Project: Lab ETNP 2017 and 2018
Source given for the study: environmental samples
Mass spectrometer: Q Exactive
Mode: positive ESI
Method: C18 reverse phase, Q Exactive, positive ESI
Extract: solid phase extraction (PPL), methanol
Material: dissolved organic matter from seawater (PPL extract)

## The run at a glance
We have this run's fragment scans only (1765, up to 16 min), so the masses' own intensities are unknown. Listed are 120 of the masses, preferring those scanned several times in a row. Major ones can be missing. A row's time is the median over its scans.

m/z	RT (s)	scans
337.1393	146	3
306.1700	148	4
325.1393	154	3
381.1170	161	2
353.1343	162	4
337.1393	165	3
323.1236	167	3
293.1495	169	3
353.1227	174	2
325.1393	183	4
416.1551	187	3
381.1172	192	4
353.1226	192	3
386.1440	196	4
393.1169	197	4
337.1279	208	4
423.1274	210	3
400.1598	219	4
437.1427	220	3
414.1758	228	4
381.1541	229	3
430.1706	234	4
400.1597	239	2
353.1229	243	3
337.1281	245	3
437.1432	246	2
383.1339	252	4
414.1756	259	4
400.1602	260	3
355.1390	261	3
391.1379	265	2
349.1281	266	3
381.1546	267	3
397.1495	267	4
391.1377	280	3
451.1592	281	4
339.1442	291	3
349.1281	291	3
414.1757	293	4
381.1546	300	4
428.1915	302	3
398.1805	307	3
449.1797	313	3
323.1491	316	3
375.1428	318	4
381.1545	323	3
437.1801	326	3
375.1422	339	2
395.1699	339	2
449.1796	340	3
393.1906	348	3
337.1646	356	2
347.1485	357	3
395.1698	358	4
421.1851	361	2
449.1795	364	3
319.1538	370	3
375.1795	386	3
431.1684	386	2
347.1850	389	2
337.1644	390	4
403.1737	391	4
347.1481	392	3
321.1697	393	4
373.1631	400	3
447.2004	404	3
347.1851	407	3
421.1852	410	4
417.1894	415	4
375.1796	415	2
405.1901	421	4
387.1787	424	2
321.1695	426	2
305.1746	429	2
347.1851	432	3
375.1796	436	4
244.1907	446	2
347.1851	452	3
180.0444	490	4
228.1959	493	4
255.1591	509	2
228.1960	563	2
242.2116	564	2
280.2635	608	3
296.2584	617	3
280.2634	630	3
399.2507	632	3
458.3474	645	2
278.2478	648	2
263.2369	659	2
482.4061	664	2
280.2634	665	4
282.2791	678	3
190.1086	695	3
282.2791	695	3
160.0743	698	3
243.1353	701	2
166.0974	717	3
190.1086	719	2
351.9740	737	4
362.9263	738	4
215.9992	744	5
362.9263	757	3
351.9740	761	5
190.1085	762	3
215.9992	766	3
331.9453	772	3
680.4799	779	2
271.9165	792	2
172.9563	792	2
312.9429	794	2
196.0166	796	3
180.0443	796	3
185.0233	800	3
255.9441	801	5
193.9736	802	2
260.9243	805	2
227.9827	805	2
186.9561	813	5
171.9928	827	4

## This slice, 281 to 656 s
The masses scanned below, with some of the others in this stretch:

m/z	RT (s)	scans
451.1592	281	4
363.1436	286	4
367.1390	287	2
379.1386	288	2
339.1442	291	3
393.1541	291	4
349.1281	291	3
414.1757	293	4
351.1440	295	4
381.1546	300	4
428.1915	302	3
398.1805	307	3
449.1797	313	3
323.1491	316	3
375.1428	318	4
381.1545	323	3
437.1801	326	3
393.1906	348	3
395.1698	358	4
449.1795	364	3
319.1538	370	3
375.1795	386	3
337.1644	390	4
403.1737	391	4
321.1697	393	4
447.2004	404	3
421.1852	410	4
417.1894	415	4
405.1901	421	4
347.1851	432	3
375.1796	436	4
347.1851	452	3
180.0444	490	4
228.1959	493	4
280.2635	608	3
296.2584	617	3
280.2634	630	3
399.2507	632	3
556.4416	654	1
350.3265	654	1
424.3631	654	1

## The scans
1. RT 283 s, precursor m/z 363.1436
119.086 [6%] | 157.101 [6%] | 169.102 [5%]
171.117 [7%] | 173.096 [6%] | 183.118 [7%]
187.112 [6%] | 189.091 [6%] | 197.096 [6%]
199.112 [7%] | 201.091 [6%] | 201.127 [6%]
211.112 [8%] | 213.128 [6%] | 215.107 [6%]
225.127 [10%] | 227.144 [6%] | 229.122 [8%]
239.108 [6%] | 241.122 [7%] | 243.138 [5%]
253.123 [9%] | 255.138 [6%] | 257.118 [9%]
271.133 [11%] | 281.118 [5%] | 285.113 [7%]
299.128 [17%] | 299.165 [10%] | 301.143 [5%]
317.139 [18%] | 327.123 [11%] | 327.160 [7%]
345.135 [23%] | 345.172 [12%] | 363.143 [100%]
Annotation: C19H23O7+; most likely C19H22O7 as [M+H]+. No structure assigned. Estimated probability 0.87.
Assigned peaks:
  119.086 = C9H11+
  157.101 = C12H13+
  169.102 = C13H13+ (C6H10O7 lost)
  171.117 = C13H15+ (C6H8O7 lost)
  173.096 = C12H13O+ (C7H10O6 lost)
  183.118 = C14H15+ (C5H8O7 lost)
  187.112 = C13H15O+ (C6H8O6 lost)
  189.091 = C12H13O2+ (C7H10O5 lost)
  197.096 = C14H13O+ (C5H10O6 lost)
  199.112 = C14H15O+ (C5H8O6 lost)
  201.091 = C13H13O2+ (C6H10O5 lost)
  201.127 = C14H17O+ (C5H6O6 lost)
  211.112 = C15H15O+ (C4H8O6 lost)
  213.128 = C15H17O+ (C4H6O6 lost)
  215.107 = C14H15O2+ (C5H8O5 lost)
  225.127 = C16H17O+ (C3H6O6 lost)
  227.144 = C16H19O+ (C3H4O6 lost)
  229.122 = C15H17O2+ (C4H6O5 lost)
  239.108 = C16H15O2+ (C3H8O5 lost)
  241.122 = C16H17O2+ (C3H6O5 lost)
  243.138 = C16H19O2+ (C3H4O5 lost)
  253.123 = C17H17O2+ (C2H6O5 lost)
  255.138 = C17H19O2+ (C2H4O5 lost)
  257.118 = C16H17O3+ (C3H6O4 lost)
  271.133 = C17H19O3+ (C2H4O4 lost)
  281.118 = C18H17O3+
  285.113 = C17H17O4+ (C2H6O3 lost)
  299.128 = C18H19O4+ (CH2O2 + H2O lost)
  301.143 = C18H21O4+ (CH2O3 lost)
  317.139 = C18H21O5+ (CH2O2 lost)
  327.123 = C19H19O5+ (2 H2O lost)
  363.143 = C19H23O7+ precursor

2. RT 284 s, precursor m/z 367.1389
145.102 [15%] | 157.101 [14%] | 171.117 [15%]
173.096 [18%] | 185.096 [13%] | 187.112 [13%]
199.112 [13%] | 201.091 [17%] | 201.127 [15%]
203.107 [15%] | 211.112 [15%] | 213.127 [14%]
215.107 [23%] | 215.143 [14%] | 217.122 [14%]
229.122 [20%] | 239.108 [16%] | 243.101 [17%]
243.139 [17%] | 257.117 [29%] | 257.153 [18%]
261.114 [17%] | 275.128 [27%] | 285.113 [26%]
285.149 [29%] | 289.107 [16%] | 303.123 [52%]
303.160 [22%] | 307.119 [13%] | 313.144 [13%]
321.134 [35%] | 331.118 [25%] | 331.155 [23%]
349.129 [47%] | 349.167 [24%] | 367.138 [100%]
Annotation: C18H23O8+; most likely C18H22O8 as [M+H]+. No structure assigned. Estimated probability 0.89.
Assigned peaks:
  145.102 = C11H13+
  157.101 = C12H13+
  171.117 = C13H15+ (C5H8O8 lost)
  173.096 = C12H13O+ (C6H10O7 lost)
  185.096 = C13H13O+ (C5H10O7 lost)
  187.112 = C13H15O+ (C5H8O7 lost)
  199.112 = C14H15O+ (C4H8O7 lost)
  201.091 = C13H13O2+ (C5H10O6 lost)
  201.127 = C14H17O+ (C4H6O7 lost)
  203.107 = C13H15O2+ (C5H8O6 lost)
  211.112 = C15H15O+ (C3H8O7 lost)
  213.127 = C15H17O+ (C3H6O7 lost)
  215.107 = C14H15O2+ (C4H8O6 lost)
  215.143 = C15H19O+ (C3H4O7 lost)
  217.122 = C14H17O2+ (C4H6O6 lost)
  229.122 = C15H17O2+ (C3H6O6 lost)
  243.101 = C15H15O3+ (C3H8O5 lost)
  243.139 = C16H19O2+ (C2H4O6 lost)
  257.117 = C16H17O3+ (C2H6O5 lost)
  275.128 = C16H19O4+ (C2H4O4 lost)
  285.113 = C17H17O4+
  289.107 = C16H17O5+ (C2H6O3 lost)
  303.123 = C17H19O5+ (CH2O2 + H2O lost)
  307.119 = C16H19O6+ (C2H4O2 lost)
  321.134 = C17H21O6+ (CH2O2 lost)
  331.118 = C18H19O6+ (2 H2O lost)
  349.129 = C18H21O7+ (H2O lost)
  367.138 = C18H23O8+ precursor

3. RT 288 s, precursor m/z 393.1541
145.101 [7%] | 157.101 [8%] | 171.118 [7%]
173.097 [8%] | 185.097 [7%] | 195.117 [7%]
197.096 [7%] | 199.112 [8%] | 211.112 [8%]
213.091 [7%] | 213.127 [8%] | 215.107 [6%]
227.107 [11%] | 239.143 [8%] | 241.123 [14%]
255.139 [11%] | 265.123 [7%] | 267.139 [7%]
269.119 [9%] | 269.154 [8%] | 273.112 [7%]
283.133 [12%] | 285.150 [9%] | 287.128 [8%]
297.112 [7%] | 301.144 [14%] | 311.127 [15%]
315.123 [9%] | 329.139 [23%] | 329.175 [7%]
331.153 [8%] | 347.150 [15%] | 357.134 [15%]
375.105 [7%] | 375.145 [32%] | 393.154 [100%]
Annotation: Composition C20H25O8+; not identified further. Estimated probability 1.00.
Assigned peaks:
  145.101 = C11H13+
  157.101 = C12H13+
  171.118 = C13H15+
  173.097 = C12H13O+
  185.097 = C13H13O+
  195.117 = C15H15+ (C5H10O8 lost)
  197.096 = C14H13O+ (C6H12O7 lost)
  199.112 = C14H15O+ (C6H10O7 lost)
  211.112 = C15H15O+ (C5H10O7 lost)
  213.091 = C14H13O2+ (C6H12O6 lost)
  213.127 = C15H17O+ (C5H8O7 lost)
  215.107 = C14H15O2+ (C6H10O6 lost)
  227.107 = C15H15O2+ (C5H10O6 lost)
  239.143 = C17H19O+ (C3H6O7 lost)
  241.123 = C16H17O2+ (C4H8O6 lost)
  265.123 = C18H17O2+
  267.139 = C18H19O2+ (C2H6O6 lost)
  269.154 = C18H21O2+ (C2H4O6 lost)
  273.112 = C16H17O4+ (C4H8O4 lost)
  283.133 = C18H19O3+ (C2H6O5 lost)
  285.150 = C18H21O3+ (C2H4O5 lost)
  287.128 = C17H19O4+ (C3H6O4 lost)
  297.112 = C18H17O4+
  301.144 = C18H21O4+ (C2H4O4 lost)
  311.127 = C19H19O4+
  315.123 = C18H19O5+ (C2H6O3 lost)
  329.139 = C19H21O5+ (CH2O2 + H2O lost)
  347.150 = C19H23O6+ (CH2O2 lost)
  357.134 = C20H21O6+ (2 H2O lost)
  375.145 = C20H23O7+ (H2O lost)
  393.154 = C20H25O8+ precursor

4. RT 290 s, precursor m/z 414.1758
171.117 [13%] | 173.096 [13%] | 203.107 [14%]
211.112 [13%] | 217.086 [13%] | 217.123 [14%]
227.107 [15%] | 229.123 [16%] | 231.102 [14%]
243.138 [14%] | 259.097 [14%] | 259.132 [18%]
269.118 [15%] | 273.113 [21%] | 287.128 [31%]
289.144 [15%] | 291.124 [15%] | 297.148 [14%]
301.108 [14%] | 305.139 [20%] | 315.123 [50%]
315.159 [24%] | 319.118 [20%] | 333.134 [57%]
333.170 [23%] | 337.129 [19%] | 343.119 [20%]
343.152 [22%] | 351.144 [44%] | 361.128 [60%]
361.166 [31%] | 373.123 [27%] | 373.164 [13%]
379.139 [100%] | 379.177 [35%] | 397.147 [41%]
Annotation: C19H28NO9+; most likely C19H24O9 as [M+NH4]+. No structure assigned. Estimated probability 0.96.
Assigned peaks:
  171.117 = C13H15+
  173.096 = C12H13O+
  203.107 = C13H15O2+
  211.112 = C15H15O+
  217.086 = C13H13O3+ (C6H15NO6 lost)
  217.123 = C14H17O2+ (C5H11NO7 lost)
  227.107 = C15H15O2+
  229.123 = C15H17O2+ (C4H11NO7 lost)
  231.102 = C14H15O3+ (C5H13NO6 lost)
  243.138 = C16H19O2+ (C3H9NO7 lost)
  259.132 = C16H19O3+ (C3H9NO6 lost)
  269.118 = C17H17O3+
  273.113 = C16H17O4+
  287.128 = C17H19O4+
  289.144 = C17H21O4+ (C2H7NO5 lost)
  305.139 = C17H21O5+ (C2H7NO4 lost)
  315.123 = C18H19O5+
  319.118 = C17H19O6+
  333.134 = C18H21O6+
  337.129 = C17H21O7+ (C2H7NO2 lost)
  351.144 = C18H23O7+ (CH5NO2 lost)
  361.128 = C19H21O7+ (2 H2O + NH3 lost)
  379.139 = C19H23O8+ (H2O + NH3 lost)

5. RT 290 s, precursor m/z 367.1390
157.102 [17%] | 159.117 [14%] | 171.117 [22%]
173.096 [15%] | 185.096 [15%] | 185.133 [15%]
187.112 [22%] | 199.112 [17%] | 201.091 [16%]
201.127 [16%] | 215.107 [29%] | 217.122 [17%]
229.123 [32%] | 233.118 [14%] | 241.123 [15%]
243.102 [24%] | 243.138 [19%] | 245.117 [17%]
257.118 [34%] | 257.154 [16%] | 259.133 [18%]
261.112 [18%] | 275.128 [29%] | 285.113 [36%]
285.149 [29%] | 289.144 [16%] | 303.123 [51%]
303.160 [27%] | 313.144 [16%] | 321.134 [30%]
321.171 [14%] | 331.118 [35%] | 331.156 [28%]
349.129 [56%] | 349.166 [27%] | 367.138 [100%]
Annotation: C18H23O8+; most likely C18H22O8 as [M+H]+. No structure assigned. Estimated probability 0.88.
Assigned peaks:
  157.102 = C12H13+
  159.117 = C12H15+
  171.117 = C13H15+ (C5H8O8 lost)
  173.096 = C12H13O+ (C6H10O7 lost)
  185.096 = C13H13O+ (C5H10O7 lost)
  185.133 = C14H17+ (C4H6O8 lost)
  187.112 = C13H15O+ (C5H8O7 lost)
  199.112 = C14H15O+ (C4H8O7 lost)
  201.091 = C13H13O2+ (C5H10O6 lost)
  201.127 = C14H17O+ (C4H6O7 lost)
  215.107 = C14H15O2+ (C4H8O6 lost)
  217.122 = C14H17O2+ (C4H6O6 lost)
  229.123 = C15H17O2+ (C3H6O6 lost)
  233.118 = C14H17O3+ (C4H6O5 lost)
  241.123 = C16H17O2+ (C2H6O6 lost)
  243.102 = C15H15O3+ (C3H8O5 lost)
  243.138 = C16H19O2+ (C2H4O6 lost)
  245.117 = C15H17O3+ (C3H6O5 lost)
  257.118 = C16H17O3+ (C2H6O5 lost)
  259.133 = C16H19O3+ (C2H4O5 lost)
  261.112 = C15H17O4+ (C3H6O4 lost)
  275.128 = C16H19O4+ (C2H4O4 lost)
  285.113 = C17H17O4+
  289.144 = C17H21O4+ (CH2O4 lost)
  303.123 = C17H19O5+ (CH2O2 + H2O lost)
  321.134 = C17H21O6+ (CH2O2 lost)
  331.118 = C18H19O6+ (2 H2O lost)
  349.129 = C18H21O7+ (H2O lost)
  367.138 = C18H23O8+ precursor

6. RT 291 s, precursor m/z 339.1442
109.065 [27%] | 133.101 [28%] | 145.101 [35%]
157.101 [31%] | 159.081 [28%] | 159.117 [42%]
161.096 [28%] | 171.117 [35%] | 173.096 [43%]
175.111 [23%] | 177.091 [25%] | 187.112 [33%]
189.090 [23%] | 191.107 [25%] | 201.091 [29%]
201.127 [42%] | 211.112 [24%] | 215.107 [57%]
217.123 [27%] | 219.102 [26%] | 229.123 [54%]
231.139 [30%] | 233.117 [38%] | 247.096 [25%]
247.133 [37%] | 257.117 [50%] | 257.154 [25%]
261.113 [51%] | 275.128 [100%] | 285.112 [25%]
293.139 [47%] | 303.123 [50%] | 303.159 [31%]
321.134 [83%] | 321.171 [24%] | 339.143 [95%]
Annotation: C17H23O7+; most likely C17H22O7 as [M+H]+. No structure assigned. Estimated probability 0.97.
Assigned peaks:
  109.065 = C7H9O+
  133.101 = C10H13+
  145.101 = C11H13+ (C6H10O7 lost)
  157.101 = C12H13+ (C5H10O7 lost)
  159.081 = C11H11O+ (C6H12O6 lost)
  159.117 = C12H15+ (C5H8O7 lost)
  161.096 = C11H13O+ (C6H10O6 lost)
  171.117 = C13H15+ (C4H8O7 lost)
  173.096 = C12H13O+ (C5H10O6 lost)
  175.111 = C12H15O+ (C5H8O6 lost)
  177.091 = C11H13O2+ (C6H10O5 lost)
  187.112 = C13H15O+ (C4H8O6 lost)
  189.090 = C12H13O2+ (C5H10O5 lost)
  191.107 = C12H15O2+ (C5H8O5 lost)
  201.091 = C13H13O2+ (C4H10O5 lost)
  201.127 = C14H17O+ (C3H6O6 lost)
  211.112 = C15H15O+
  215.107 = C14H15O2+ (C3H8O5 lost)
  219.102 = C13H15O3+ (C4H8O4 lost)
  229.123 = C15H17O2+ (C2H6O5 lost)
  231.139 = C15H19O2+ (C2H4O5 lost)
  233.117 = C14H17O3+ (C3H6O4 lost)
  247.096 = C14H15O4+ (C3H8O3 lost)
  247.133 = C15H19O3+ (C2H4O4 lost)
  257.117 = C16H17O3+
  261.113 = C15H17O4+ (C2H6O3 lost)
  275.128 = C16H19O4+ (CH2O2 + H2O lost)
  285.112 = C17H17O4+ (3 H2O lost)
  293.139 = C16H21O5+ (CH2O2 lost)
  303.123 = C17H19O5+ (2 H2O lost)
  321.134 = C17H21O6+ (H2O lost)
  339.143 = C17H23O7+ precursor

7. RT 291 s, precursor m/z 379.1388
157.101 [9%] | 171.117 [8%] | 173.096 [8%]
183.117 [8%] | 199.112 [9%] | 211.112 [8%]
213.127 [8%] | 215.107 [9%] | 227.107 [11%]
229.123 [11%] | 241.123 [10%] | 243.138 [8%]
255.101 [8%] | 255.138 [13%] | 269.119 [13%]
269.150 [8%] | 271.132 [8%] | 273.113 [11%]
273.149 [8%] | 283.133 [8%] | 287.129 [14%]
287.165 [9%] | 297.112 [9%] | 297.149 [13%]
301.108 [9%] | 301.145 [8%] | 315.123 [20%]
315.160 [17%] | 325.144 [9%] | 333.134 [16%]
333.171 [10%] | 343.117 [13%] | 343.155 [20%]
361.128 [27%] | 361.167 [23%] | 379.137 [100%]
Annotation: Composition C19H23O8+; not identified further. Estimated probability 0.98.
Assigned peaks:
  157.101 = C12H13+
  171.117 = C13H15+
  173.096 = C12H13O+
  183.117 = C14H15+ (C5H8O8 lost)
  199.112 = C14H15O+ (C5H8O7 lost)
  211.112 = C15H15O+ (C4H8O7 lost)
  213.127 = C15H17O+ (C4H6O7 lost)
  215.107 = C14H15O2+ (C5H8O6 lost)
  227.107 = C15H15O2+ (C4H8O6 lost)
  229.123 = C15H17O2+ (C4H6O6 lost)
  241.123 = C16H17O2+ (C3H6O6 lost)
  243.138 = C16H19O2+ (C3H4O6 lost)
  255.138 = C17H19O2+ (C2H4O6 lost)
  271.132 = C17H19O3+ (C2H4O5 lost)
  273.113 = C16H17O4+ (C3H6O4 lost)
  273.149 = C17H21O3+ (C2H2O5 lost)
  283.133 = C18H19O3+ (CH4O5 lost)
  287.129 = C17H19O4+ (C2H4O4 lost)
  297.112 = C18H17O4+
  301.108 = C17H17O5+ (C2H6O3 lost)
  301.145 = C18H21O4+ (CH2O4 lost)
  315.123 = C18H19O5+ (CH2O2 + H2O lost)
  333.134 = C18H21O6+ (CH2O2 lost)
  343.117 = C19H19O6+ (2 H2O lost)
  361.128 = C19H21O7+ (H2O lost)
  379.137 = C19H23O8+ precursor

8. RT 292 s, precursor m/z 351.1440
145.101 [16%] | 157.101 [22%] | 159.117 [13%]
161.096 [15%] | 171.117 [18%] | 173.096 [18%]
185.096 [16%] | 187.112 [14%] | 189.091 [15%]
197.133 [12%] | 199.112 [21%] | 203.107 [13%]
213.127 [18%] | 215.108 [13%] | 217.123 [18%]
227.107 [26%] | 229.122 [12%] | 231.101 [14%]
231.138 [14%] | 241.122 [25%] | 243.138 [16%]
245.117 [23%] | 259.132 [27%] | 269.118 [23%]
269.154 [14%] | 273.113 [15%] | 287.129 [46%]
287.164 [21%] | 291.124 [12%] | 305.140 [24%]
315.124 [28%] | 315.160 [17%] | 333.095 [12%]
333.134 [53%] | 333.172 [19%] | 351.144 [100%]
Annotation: Composition C18H23O7+; not identified further. Estimated probability 1.00.
Assigned peaks:
  145.101 = C11H13+
  157.101 = C12H13+ (C6H10O7 lost)
  159.117 = C12H15+ (C6H8O7 lost)
  161.096 = C11H13O+ (C7H10O6 lost)
  171.117 = C13H15+ (C5H8O7 lost)
  173.096 = C12H13O+ (C6H10O6 lost)
  185.096 = C13H13O+ (C5H10O6 lost)
  187.112 = C13H15O+ (C5H8O6 lost)
  189.091 = C12H13O2+ (C6H10O5 lost)
  197.133 = C15H17+ (C3H6O7 lost)
  199.112 = C14H15O+ (C4H8O6 lost)
  203.107 = C13H15O2+ (C5H8O5 lost)
  213.127 = C15H17O+ (C3H6O6 lost)
  215.108 = C14H15O2+ (C4H8O5 lost)
  217.123 = C14H17O2+ (C4H6O5 lost)
  227.107 = C15H15O2+ (C3H8O5 lost)
  229.122 = C15H17O2+ (C3H6O5 lost)
  231.101 = C14H15O3+ (C4H8O4 lost)
  231.138 = C15H19O2+ (C3H4O5 lost)
  241.122 = C16H17O2+ (C2H6O5 lost)
  243.138 = C16H19O2+ (C2H4O5 lost)
  245.117 = C15H17O3+ (C3H6O4 lost)
  259.132 = C16H19O3+ (C2H4O4 lost)
  269.118 = C17H17O3+
  273.113 = C16H17O4+ (C2H6O3 lost)
  287.129 = C17H19O4+ (CH2O2 + H2O lost)
  291.124 = C16H19O5+ (C2H4O2 lost)
  315.124 = C18H19O5+ (2 H2O lost)
  333.134 = C18H21O6+ (H2O lost)
  351.144 = C18H23O7+ precursor

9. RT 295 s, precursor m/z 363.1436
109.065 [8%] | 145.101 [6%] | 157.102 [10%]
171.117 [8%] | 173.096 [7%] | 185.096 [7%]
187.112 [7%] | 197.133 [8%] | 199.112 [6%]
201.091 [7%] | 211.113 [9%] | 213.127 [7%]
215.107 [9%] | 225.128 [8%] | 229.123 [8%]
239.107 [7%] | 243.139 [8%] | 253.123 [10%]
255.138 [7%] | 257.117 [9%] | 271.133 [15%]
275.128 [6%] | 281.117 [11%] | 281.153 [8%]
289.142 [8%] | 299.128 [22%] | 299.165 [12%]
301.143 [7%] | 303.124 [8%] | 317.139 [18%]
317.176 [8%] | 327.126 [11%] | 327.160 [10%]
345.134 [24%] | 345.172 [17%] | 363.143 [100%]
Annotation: Composition C19H23O7+; not identified further. Possibly formed in the source. Estimated probability 0.99.
Assigned peaks:
  109.065 = C7H9O+
  145.101 = C11H13+
  157.102 = C12H13+
  171.117 = C13H15+ (C6H8O7 lost)
  173.096 = C12H13O+ (C7H10O6 lost)
  185.096 = C13H13O+ (C6H10O6 lost)
  187.112 = C13H15O+ (C6H8O6 lost)
  197.133 = C15H17+ (C4H6O7 lost)
  199.112 = C14H15O+ (C5H8O6 lost)
  201.091 = C13H13O2+ (C6H10O5 lost)
  211.113 = C15H15O+ (C4H8O6 lost)
  213.127 = C15H17O+ (C4H6O6 lost)
  215.107 = C14H15O2+ (C5H8O5 lost)
  225.128 = C16H17O+ (C3H6O6 lost)
  229.123 = C15H17O2+ (C4H6O5 lost)
  239.107 = C16H15O2+ (C3H8O5 lost)
  243.139 = C16H19O2+ (C3H4O5 lost)
  253.123 = C17H17O2+ (C2H6O5 lost)
  255.138 = C17H19O2+ (C2H4O5 lost)
  257.117 = C16H17O3+ (C3H6O4 lost)
  271.133 = C17H19O3+ (C2H4O4 lost)
  275.128 = C16H19O4+ (C3H4O3 lost)
  281.117 = C18H17O3+
  299.128 = C18H19O4+ (CH2O2 + H2O lost)
  301.143 = C18H21O4+ (CH2O3 lost)
  317.139 = C18H21O5+ (CH2O2 lost)
  345.134 = C19H21O6+ (H2O lost)
  363.143 = C19H23O7+ precursor

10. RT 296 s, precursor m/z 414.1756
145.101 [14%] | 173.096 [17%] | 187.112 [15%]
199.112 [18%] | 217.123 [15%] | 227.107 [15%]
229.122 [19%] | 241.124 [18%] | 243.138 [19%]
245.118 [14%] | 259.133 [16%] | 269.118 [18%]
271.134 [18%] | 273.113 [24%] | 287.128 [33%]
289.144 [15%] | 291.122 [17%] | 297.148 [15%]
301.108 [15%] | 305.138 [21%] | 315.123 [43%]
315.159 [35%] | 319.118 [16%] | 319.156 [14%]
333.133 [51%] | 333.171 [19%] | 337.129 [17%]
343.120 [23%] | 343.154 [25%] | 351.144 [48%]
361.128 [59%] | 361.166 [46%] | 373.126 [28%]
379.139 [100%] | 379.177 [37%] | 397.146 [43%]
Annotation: C19H28NO9+; most likely C19H24O9 as [M+NH4]+. No structure assigned. Estimated probability 0.96.
Assigned peaks:
  145.101 = C11H13+
  173.096 = C12H13O+
  187.112 = C13H15O+
  199.112 = C14H15O+
  217.123 = C14H17O2+ (C5H11NO7 lost)
  227.107 = C15H15O2+
  229.122 = C15H17O2+ (C4H11NO7 lost)
  243.138 = C16H19O2+ (C3H9NO7 lost)
  245.118 = C15H17O3+ (C4H11NO6 lost)
  259.133 = C16H19O3+ (C3H9NO6 lost)
  269.118 = C17H17O3+
  271.134 = C17H19O3+
  273.113 = C16H17O4+
  287.128 = C17H19O4+
  289.144 = C17H21O4+ (C2H7NO5 lost)
  291.122 = C16H19O5+ (C3H9NO4 lost)
  305.138 = C17H21O5+ (C2H7NO4 lost)
  315.123 = C18H19O5+
  319.118 = C17H19O6+
  333.133 = C18H21O6+
  337.129 = C17H21O7+ (C2H7NO2 lost)
  351.144 = C18H23O7+ (CH5NO2 lost)
  361.128 = C19H21O7+ (2 H2O + NH3 lost)
  379.139 = C19H23O8+ (H2O + NH3 lost)

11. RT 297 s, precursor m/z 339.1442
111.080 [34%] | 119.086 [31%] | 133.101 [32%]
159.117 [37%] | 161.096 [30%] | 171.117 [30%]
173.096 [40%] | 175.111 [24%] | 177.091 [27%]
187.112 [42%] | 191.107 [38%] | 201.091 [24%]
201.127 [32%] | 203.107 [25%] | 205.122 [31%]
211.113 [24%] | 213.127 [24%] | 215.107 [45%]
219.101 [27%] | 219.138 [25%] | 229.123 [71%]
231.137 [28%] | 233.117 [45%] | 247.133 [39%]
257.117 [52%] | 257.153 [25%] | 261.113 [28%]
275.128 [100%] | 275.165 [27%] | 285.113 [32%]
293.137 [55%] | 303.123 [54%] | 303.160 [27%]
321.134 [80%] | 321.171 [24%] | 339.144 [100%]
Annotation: Composition C17H23O7+; not identified further. Estimated probability 1.00.
Assigned peaks:
  111.080 = C7H11O+
  119.086 = C9H11+
  133.101 = C10H13+
  159.117 = C12H15+ (C5H8O7 lost)
  161.096 = C11H13O+ (C6H10O6 lost)
  171.117 = C13H15+ (C4H8O7 lost)
  173.096 = C12H13O+ (C5H10O6 lost)
  175.111 = C12H15O+ (C5H8O6 lost)
  177.091 = C11H13O2+ (C6H10O5 lost)
  187.112 = C13H15O+ (C4H8O6 lost)
  191.107 = C12H15O2+ (C5H8O5 lost)
  201.091 = C13H13O2+ (C4H10O5 lost)
  201.127 = C14H17O+ (C3H6O6 lost)
  203.107 = C13H15O2+ (C4H8O5 lost)
  205.122 = C13H17O2+ (C4H6O5 lost)
  213.127 = C15H17O+ (C2H6O6 lost)
  215.107 = C14H15O2+ (C3H8O5 lost)
  219.101 = C13H15O3+ (C4H8O4 lost)
  219.138 = C14H19O2+ (C3H4O5 lost)
  229.123 = C15H17O2+ (C2H6O5 lost)
  231.137 = C15H19O2+ (C2H4O5 lost)
  233.117 = C14H17O3+ (C3H6O4 lost)
  247.133 = C15H19O3+ (C2H4O4 lost)
  257.117 = C16H17O3+
  275.128 = C16H19O4+ (CH2O2 + H2O lost)
  285.113 = C17H17O4+ (3 H2O lost)
  303.123 = C17H19O5+ (2 H2O lost)
  321.134 = C17H21O6+ (H2O lost)
  339.144 = C17H23O7+ precursor

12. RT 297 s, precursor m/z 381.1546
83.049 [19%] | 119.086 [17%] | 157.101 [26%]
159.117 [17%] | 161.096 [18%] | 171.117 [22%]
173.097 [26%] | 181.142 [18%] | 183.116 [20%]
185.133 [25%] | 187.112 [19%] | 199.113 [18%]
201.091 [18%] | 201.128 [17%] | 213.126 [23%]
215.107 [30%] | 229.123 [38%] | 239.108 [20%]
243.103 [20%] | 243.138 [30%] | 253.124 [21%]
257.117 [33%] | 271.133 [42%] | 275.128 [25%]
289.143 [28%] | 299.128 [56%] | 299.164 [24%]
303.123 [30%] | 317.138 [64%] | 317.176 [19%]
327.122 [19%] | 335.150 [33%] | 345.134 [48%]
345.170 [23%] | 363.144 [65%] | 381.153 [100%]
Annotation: Composition C19H25O8+; not identified further. Estimated probability 1.00.
Assigned peaks:
  83.049 = C5H7O+
  119.086 = C9H11+
  157.101 = C12H13+
  159.117 = C12H15+
  161.096 = C11H13O+
  171.117 = C13H15+
  173.097 = C12H13O+
  183.116 = C14H15+ (C5H10O8 lost)
  185.133 = C14H17+ (C5H8O8 lost)
  187.112 = C13H15O+ (C6H10O7 lost)
  199.113 = C14H15O+ (C5H10O7 lost)
  201.091 = C13H13O2+ (C6H12O6 lost)
  201.128 = C14H17O+ (C5H8O7 lost)
  215.107 = C14H15O2+ (C5H10O6 lost)
  229.123 = C15H17O2+ (C4H8O6 lost)
  239.108 = C16H15O2+
  243.103 = C15H15O3+ (C4H10O5 lost)
  243.138 = C16H19O2+ (C3H6O6 lost)
  257.117 = C16H17O3+ (C3H8O5 lost)
  271.133 = C17H19O3+ (C2H6O5 lost)
  275.128 = C16H19O4+ (C3H6O4 lost)
  289.143 = C17H21O4+ (C2H4O4 lost)
  299.128 = C18H19O4+
  303.123 = C17H19O5+ (C2H6O3 lost)
  317.138 = C18H21O5+ (CH2O2 + H2O lost)
  335.150 = C18H23O6+ (CH2O2 lost)
  345.134 = C19H21O6+ (2 H2O lost)
  363.144 = C19H23O7+ (H2O lost)
  381.153 = C19H25O8+ precursor

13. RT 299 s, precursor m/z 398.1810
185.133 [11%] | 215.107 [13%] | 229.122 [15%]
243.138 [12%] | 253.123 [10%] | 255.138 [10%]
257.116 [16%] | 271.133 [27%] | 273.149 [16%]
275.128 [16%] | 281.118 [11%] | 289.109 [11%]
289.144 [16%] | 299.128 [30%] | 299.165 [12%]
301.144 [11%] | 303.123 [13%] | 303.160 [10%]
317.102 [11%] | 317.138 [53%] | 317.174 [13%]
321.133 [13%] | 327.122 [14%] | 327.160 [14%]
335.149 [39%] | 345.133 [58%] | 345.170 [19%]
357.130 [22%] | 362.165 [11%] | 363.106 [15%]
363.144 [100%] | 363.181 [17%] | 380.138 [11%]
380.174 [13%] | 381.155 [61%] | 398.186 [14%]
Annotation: Composition C19H28NO8+; not identified further. Estimated probability 1.00.
Assigned peaks:
  185.133 = C14H17+
  215.107 = C14H15O2+ (C5H13NO6 lost)
  229.122 = C15H17O2+ (C4H11NO6 lost)
  243.138 = C16H19O2+ (C3H9NO6 lost)
  253.123 = C17H17O2+
  255.138 = C17H19O2+
  271.133 = C17H19O3+
  273.149 = C17H21O3+ (C2H7NO5 lost)
  275.128 = C16H19O4+ (C3H9NO4 lost)
  281.118 = C18H17O3+
  289.144 = C17H21O4+ (C2H7NO4 lost)
  299.128 = C18H19O4+
  301.144 = C18H21O4+
  303.123 = C17H19O5+
  303.160 = C18H23O4+ (CH5NO4 lost)
  317.102 = C17H17O6+
  317.138 = C18H21O5+
  321.133 = C17H21O6+ (C2H7NO2 lost)
  327.122 = C19H19O5+
  335.149 = C18H23O6+ (CH5NO2 lost)
  345.133 = C19H21O6+ (2 H2O + NH3 lost)
  363.144 = C19H23O7+ (H2O + NH3 lost)
  381.155 = C19H25O8+ (NH3 lost)
  398.186 = C19H28NO8+ precursor

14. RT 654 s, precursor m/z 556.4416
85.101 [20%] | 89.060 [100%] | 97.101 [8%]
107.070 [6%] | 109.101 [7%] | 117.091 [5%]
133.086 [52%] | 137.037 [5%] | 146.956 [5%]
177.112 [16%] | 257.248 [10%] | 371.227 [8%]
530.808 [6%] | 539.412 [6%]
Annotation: [M+NH4]+ of C28H58O9; a weak lead is Octaethylene glycol monododecyl ether, CCCCCCCCCCCCOCCOCCOCCOCCOCCOCCOCCOCCO or something close to it. Estimated probability 0.57. Class: Organooxygen compounds.
Assigned peaks:
  85.101 = C6H13+
  89.060 = C4H9O2+
  97.101 = C7H13+
  107.070 = C4H11O3+
  109.101 = C8H13+
  117.091 = C6H13O2+
  133.086 = C6H13O3+
  177.112 = C8H17O4+
  257.248 = C16H33O2+

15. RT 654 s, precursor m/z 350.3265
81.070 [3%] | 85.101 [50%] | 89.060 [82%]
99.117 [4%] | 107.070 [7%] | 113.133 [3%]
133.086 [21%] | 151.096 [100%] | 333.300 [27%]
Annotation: [M+NH4]+ of C19H40O4; a weak lead is 2-[2-(2-tridecoxyethoxy)ethoxy]ethanol, CCCCCCCCCCCCCOCCOCCOCCO or something close to it. Estimated probability 0.57.
Assigned peaks:
  85.101 = C6H13+
  99.117 = C7H15+
  107.070 = C4H11O3+
  151.096 = C6H15O4+ (C13H29N lost)
  333.300 = C19H41O4+ (NH3 lost)

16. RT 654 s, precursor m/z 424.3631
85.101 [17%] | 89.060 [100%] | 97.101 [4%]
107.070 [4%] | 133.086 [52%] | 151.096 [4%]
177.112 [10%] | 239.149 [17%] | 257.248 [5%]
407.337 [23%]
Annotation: Likely Laureth-5, CCCCCCCCCCCCOCCOCCOCCOCCOCCO or a close isomer (C22H46O6, [M+NH4]+). Estimated probability 0.82.
Assigned peaks:
  85.101 = C6H13+
  107.070 = C4H11O3+
  151.096 = C6H15O4+
  239.149 = C10H23O6+ (C12H27N lost)
  407.337 = C22H47O6+ (NH3 lost)

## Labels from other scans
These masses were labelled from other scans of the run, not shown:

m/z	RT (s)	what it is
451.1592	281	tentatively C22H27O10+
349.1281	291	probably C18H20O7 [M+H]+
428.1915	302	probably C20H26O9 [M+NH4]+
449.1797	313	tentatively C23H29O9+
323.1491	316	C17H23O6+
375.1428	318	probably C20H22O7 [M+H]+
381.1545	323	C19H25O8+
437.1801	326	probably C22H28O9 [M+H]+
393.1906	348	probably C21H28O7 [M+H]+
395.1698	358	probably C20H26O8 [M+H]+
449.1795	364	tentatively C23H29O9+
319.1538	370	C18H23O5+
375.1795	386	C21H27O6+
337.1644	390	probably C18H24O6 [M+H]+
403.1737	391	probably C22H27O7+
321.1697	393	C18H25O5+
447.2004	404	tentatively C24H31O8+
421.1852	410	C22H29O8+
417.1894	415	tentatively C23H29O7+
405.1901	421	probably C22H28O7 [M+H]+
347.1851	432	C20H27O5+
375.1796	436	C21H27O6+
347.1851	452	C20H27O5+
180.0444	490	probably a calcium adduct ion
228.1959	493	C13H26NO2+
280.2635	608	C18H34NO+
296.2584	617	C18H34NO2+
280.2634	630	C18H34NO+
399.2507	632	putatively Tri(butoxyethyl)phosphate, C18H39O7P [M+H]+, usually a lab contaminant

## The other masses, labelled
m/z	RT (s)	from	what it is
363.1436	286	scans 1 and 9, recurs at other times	probably C19H22O7 [M+H]+ (perhaps background, or a peak's tail)
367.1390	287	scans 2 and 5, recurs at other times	probably C18H22O8 [M+H]+ (perhaps background, or a peak's tail)
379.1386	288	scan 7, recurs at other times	C19H23O8+ (perhaps background, or a peak's tail)
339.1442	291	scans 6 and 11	probably C17H22O7 [M+H]+
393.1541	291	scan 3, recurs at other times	C20H25O8+ (perhaps background, or a peak's tail)
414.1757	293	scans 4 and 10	probably C19H24O9 [M+NH4]+
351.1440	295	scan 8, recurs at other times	C18H23O7+ (perhaps background, or a peak's tail)
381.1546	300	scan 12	C19H25O8+
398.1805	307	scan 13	C19H28NO8+
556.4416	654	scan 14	tentatively Octaethylene glycol monododecyl ether or an isomer, C28H58O9 [M+NH4]+, usually a lab contaminant
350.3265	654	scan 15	tentatively 2-[2-(2-tridecoxyethoxy)ethoxy]ethanol or an isomer, C19H40O4 [M+NH4]+, usually a lab contaminant
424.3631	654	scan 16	likely Laureth-5 or an isomer, C22H46O6 [M+NH4]+, usually a lab contaminant